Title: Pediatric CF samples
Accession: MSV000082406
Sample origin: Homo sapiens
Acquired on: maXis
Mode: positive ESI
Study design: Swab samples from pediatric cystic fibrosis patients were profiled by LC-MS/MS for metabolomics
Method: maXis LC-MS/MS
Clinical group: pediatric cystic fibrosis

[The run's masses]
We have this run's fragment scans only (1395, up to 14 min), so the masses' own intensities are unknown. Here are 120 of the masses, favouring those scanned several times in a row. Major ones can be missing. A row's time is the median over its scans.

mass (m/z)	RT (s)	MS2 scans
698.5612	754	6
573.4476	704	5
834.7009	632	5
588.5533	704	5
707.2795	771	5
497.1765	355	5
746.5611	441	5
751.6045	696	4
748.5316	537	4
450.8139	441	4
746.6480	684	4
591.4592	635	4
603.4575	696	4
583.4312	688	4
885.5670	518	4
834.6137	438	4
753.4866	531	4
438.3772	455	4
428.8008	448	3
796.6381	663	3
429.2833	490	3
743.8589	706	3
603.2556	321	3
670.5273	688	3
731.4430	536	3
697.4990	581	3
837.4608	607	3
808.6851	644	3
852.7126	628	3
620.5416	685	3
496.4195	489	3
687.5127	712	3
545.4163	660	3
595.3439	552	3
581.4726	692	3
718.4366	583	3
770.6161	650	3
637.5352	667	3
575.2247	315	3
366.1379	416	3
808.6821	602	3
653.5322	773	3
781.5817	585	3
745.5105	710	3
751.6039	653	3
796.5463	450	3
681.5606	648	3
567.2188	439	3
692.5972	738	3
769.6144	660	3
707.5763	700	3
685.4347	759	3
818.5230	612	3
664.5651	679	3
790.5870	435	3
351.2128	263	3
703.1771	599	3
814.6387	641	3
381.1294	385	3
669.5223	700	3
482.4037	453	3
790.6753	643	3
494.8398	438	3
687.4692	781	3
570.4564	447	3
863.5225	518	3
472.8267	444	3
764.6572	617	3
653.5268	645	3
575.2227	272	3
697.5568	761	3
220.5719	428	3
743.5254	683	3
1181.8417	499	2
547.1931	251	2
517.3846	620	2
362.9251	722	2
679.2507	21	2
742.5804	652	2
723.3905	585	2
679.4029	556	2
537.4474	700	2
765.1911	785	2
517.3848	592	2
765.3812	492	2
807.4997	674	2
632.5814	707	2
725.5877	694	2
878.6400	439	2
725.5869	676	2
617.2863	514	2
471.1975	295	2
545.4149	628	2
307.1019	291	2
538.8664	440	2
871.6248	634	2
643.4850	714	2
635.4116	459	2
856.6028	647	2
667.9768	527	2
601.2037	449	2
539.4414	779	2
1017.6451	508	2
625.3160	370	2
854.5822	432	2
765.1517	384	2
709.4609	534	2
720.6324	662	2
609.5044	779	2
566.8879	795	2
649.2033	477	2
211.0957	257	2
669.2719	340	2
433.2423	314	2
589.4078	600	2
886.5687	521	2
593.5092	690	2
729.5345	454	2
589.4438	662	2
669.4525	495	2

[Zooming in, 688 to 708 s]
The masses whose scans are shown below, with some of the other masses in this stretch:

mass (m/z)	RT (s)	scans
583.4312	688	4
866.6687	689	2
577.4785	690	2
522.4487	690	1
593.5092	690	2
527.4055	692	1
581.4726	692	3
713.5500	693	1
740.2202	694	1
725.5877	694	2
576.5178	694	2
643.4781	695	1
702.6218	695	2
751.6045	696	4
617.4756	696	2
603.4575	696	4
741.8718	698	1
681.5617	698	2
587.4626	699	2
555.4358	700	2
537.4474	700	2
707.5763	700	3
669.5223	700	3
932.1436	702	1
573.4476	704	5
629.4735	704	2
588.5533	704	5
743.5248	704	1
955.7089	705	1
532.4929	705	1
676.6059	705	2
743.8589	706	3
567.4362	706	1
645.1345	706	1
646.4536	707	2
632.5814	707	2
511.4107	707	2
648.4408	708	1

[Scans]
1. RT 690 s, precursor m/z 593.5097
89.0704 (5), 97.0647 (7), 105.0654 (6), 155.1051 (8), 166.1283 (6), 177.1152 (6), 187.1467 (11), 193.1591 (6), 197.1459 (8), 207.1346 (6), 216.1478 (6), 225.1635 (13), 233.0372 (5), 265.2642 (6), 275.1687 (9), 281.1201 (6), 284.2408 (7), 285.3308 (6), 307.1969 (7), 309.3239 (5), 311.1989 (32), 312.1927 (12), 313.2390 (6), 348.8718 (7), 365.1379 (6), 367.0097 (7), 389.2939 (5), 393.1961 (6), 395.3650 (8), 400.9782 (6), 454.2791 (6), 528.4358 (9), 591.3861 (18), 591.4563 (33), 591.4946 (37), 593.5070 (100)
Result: Best ion formula, uncertain: C35H70NaO5+. Another ion of the same compound would help confirm this.

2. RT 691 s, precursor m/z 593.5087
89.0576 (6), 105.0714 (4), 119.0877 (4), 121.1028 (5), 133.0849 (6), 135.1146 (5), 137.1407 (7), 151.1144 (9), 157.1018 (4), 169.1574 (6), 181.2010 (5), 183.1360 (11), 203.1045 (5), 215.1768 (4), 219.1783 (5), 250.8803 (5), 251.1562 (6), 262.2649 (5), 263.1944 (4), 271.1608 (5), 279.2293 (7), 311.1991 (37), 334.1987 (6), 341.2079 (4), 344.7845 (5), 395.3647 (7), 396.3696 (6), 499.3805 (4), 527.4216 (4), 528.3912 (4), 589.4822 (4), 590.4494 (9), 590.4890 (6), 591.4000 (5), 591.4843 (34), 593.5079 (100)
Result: Best ion formula, uncertain: C35H70NaO5+. Another ion of the same compound would help confirm this.

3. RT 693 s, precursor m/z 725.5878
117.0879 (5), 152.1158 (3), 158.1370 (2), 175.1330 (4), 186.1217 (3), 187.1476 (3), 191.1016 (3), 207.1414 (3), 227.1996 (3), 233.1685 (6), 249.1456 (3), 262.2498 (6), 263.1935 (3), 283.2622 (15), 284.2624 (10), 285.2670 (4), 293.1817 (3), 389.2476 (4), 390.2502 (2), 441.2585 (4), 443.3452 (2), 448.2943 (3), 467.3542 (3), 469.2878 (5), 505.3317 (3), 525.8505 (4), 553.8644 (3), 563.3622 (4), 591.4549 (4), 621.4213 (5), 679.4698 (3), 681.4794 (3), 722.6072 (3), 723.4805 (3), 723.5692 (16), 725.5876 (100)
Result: Best ion formula, uncertain: C41H82NaO8+. Another ion of the same compound would help confirm this.

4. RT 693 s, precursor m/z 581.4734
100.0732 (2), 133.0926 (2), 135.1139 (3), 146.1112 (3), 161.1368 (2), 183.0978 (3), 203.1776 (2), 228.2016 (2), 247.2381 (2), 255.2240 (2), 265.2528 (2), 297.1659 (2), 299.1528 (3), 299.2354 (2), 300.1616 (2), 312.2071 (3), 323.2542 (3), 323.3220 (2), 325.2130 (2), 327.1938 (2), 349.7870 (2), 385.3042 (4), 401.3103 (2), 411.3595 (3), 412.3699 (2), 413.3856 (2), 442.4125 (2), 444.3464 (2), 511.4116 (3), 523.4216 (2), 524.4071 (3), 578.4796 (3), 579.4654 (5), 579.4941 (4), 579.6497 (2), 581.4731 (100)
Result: Ion formula C33H66NaO6+; adduct and structure open. Another ion of the same compound would help confirm this.

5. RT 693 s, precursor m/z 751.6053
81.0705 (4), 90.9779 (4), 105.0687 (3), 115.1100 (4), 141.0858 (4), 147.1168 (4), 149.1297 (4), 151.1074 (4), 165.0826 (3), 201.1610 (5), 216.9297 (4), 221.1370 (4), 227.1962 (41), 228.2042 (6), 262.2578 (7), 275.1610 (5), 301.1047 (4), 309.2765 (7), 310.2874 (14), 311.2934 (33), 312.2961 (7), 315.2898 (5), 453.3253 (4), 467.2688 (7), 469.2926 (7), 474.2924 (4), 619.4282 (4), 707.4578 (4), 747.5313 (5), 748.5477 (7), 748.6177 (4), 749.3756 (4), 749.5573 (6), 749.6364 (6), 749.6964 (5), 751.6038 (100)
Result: Best ion formula, uncertain: C45H83O8+.

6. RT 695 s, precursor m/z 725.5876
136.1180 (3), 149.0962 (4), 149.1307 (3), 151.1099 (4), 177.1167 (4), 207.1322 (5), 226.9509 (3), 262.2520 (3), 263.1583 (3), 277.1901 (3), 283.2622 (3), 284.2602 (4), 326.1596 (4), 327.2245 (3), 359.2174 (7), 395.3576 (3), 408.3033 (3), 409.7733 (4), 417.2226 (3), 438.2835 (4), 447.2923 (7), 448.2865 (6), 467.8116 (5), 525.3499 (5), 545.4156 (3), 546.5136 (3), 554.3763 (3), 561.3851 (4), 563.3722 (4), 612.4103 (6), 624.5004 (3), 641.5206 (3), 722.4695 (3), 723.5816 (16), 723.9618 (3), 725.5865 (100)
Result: Best ion formula, uncertain: C41H82NaO8+. Another ion of the same compound would help confirm this.

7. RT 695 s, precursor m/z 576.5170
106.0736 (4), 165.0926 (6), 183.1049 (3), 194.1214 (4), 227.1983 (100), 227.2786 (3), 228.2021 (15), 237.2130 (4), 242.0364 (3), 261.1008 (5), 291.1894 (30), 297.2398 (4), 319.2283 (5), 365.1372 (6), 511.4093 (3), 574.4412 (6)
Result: Ion formula C33H70NO6+; adduct and structure open. This scan alone may not settle the call.

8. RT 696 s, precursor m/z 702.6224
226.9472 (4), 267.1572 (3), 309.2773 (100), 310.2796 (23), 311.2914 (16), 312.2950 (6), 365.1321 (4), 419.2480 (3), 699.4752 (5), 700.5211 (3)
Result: Best ion formula, uncertain: C41H84NO7+. (p = 0.55).
Assigned peaks: m/z 309.2773 C20H37O2+

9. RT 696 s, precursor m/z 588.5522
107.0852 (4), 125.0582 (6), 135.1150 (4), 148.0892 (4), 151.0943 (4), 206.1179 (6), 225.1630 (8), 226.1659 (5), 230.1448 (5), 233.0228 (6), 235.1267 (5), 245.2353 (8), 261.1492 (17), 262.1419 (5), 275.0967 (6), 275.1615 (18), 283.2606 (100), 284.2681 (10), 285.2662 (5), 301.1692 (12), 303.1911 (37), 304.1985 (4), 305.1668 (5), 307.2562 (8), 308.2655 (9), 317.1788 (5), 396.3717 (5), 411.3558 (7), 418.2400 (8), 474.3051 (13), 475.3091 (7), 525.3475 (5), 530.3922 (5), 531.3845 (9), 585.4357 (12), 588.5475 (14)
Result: Best ion formula, uncertain: C35H74NO5+. This scan alone may not settle the call.

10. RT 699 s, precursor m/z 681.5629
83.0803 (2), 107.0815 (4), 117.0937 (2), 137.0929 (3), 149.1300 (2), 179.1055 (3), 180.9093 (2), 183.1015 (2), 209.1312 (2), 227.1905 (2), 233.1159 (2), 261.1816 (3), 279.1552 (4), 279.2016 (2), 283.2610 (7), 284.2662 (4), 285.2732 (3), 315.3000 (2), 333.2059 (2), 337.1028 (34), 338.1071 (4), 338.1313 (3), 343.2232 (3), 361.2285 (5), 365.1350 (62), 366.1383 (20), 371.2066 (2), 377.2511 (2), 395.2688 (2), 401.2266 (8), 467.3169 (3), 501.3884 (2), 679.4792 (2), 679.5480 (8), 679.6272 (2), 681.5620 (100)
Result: Best ion formula, uncertain: C41H77O7+. Another ion of the same compound would help confirm this.

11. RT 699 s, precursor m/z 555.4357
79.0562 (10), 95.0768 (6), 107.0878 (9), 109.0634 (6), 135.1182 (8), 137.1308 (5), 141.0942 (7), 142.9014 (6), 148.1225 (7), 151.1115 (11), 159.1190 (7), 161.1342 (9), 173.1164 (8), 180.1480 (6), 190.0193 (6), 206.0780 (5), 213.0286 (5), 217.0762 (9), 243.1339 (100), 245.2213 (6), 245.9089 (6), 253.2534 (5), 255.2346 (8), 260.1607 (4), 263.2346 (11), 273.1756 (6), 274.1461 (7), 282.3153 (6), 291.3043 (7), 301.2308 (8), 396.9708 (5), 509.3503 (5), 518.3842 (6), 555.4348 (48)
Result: Best ion formula, uncertain: C31H59N2O6+. This scan alone may not settle the call. (p = 0.80).
Structure candidates for C31H58N2O6 [M+H]+, most likely first: 15% CCCCCCCCCCCCCCCC(=O)NC(CCC(=O)NCCCCCC(=O)O)C(=O)OC(C)(C)C; 12% CCCCCCCCCCCCCCCC(=O)NC(CCC(=O)NC(CCCC)C(=O)O)C(=O)OC(C)(C)C; 73% something else
Assigned peaks: m/z 555.4348 C31H59N2O6+ precursor; m/z 291.3043 C21H39+; m/z 282.3153 C19H40N+; m/z 245.2213 C13H29N2O2+; m/z 243.1339 C11H19N2O4+; m/z 173.1164 C9H17O3+; m/z 151.1115 C10H15O+

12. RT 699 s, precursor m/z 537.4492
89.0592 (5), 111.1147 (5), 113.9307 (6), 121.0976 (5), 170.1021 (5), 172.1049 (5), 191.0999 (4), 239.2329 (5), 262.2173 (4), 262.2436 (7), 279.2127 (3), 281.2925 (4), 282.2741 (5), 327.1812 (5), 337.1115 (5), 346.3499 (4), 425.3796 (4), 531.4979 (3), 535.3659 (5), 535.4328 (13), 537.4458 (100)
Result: Best ion formula, uncertain: C31H62NaO5+. Another ion of the same compound would help confirm this.

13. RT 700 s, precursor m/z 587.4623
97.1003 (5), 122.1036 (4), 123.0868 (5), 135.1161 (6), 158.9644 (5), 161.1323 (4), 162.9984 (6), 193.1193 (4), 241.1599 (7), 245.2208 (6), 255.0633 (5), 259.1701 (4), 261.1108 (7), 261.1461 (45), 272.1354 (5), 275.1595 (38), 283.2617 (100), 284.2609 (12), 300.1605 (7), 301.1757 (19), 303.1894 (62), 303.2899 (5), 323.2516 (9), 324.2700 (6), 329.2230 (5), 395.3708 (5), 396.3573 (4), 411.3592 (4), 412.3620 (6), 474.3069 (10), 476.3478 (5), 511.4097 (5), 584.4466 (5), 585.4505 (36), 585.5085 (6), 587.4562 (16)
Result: Ion formula C37H63O5+; adduct and structure open. This scan alone may not settle the call.

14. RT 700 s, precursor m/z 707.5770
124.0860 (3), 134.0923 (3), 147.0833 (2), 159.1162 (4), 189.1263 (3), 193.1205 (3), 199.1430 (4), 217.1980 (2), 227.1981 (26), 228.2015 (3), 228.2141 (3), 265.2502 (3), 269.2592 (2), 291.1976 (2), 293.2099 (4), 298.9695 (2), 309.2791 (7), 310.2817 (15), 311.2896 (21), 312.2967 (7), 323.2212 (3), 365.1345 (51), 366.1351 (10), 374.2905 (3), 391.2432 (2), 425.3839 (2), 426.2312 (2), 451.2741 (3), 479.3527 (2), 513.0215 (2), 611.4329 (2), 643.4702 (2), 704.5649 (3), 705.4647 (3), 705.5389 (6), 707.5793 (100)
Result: Small ions: 159.1162 C12H15+, 124.0860 C6H10N3+.

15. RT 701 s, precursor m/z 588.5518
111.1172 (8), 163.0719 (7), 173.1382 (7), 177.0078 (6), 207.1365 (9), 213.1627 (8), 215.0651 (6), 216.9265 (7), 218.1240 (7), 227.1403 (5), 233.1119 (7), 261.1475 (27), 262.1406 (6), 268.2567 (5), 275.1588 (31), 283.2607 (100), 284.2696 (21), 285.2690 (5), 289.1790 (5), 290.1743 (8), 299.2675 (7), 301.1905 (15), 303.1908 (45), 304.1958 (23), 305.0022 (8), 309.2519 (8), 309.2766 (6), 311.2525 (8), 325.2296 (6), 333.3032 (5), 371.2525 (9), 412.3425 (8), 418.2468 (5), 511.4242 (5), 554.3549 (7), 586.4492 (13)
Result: Best ion formula, uncertain: C35H74NO5+. This scan alone may not settle the call.

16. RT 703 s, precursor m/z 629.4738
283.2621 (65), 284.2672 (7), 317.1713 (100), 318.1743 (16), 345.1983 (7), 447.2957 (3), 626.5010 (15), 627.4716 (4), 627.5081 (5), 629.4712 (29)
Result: Best ion formula, uncertain: C39H65O6+. This scan alone may not settle the call. Some main peaks are unassigned, so the spectrum may be mixed.

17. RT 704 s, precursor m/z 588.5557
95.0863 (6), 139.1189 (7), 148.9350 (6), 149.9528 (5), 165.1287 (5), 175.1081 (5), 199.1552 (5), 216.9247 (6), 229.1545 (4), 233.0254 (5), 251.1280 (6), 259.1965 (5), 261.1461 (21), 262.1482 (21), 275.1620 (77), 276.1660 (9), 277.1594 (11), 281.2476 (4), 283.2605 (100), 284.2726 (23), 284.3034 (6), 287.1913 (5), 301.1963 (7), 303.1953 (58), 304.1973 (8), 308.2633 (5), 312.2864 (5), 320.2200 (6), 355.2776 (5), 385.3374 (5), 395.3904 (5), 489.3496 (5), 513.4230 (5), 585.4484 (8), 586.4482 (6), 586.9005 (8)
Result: Best ion formula, uncertain: C35H74NO5+. This scan alone may not settle the call.

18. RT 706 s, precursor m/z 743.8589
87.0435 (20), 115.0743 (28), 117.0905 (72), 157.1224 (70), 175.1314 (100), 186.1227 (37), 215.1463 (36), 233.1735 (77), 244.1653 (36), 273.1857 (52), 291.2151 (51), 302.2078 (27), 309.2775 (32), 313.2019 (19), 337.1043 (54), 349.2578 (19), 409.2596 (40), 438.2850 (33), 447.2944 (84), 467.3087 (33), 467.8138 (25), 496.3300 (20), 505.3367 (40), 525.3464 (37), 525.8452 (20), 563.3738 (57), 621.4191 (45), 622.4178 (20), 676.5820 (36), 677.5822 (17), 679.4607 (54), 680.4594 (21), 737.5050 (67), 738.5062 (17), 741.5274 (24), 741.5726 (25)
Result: Small ions: 157.1224 C9H17O2+, 87.0435 C4H7O2+.

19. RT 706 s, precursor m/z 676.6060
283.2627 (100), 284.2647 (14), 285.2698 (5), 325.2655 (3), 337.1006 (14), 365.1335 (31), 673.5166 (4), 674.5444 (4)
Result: Likely CCCCCCCCCCCCCCCC(=O)OCCOCCOCCOCCOCCOCCCCCCCCCCCCC or a close isomer (C39H78O7, [M+NH4]+). (p = 0.70).
Assigned peaks: m/z 283.2627 C18H35O2+

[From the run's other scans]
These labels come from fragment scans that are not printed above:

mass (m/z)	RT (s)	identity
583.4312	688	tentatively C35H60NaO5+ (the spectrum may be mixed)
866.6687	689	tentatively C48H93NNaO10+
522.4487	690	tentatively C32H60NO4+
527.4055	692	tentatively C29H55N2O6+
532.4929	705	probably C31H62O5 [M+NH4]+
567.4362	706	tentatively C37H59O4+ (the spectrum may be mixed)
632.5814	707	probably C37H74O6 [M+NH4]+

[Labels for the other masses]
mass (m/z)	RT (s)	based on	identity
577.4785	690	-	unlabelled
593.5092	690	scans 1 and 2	tentatively C35H70NaO5+
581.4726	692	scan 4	probably C33H66NaO6+
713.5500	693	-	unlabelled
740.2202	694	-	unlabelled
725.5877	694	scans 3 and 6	tentatively C41H82NaO8+
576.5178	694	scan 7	probably C33H70NO6+
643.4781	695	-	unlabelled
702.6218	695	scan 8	tentatively C41H84NO7+
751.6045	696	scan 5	tentatively C45H83O8+
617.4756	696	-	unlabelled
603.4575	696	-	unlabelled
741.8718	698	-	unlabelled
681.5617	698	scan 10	tentatively C41H77O7+
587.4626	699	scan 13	probably C37H63O5+
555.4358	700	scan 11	tentatively C31H59N2O6+
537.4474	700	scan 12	tentatively C31H62NaO5+
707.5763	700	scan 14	unlabelled
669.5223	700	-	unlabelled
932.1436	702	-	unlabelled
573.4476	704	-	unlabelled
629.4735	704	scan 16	tentatively C39H65O6+ (the spectrum may be mixed)
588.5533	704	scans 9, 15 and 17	tentatively C35H74NO5+
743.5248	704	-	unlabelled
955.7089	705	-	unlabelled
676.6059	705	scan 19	likely CCCCCCCCCCCCCCCC(=O)OCCOCCOCCOCCOCCOCCCCCCCCCCCCC or an isomer, C39H78O7 [M+NH4]+, usually a lab contaminant
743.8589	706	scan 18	unlabelled
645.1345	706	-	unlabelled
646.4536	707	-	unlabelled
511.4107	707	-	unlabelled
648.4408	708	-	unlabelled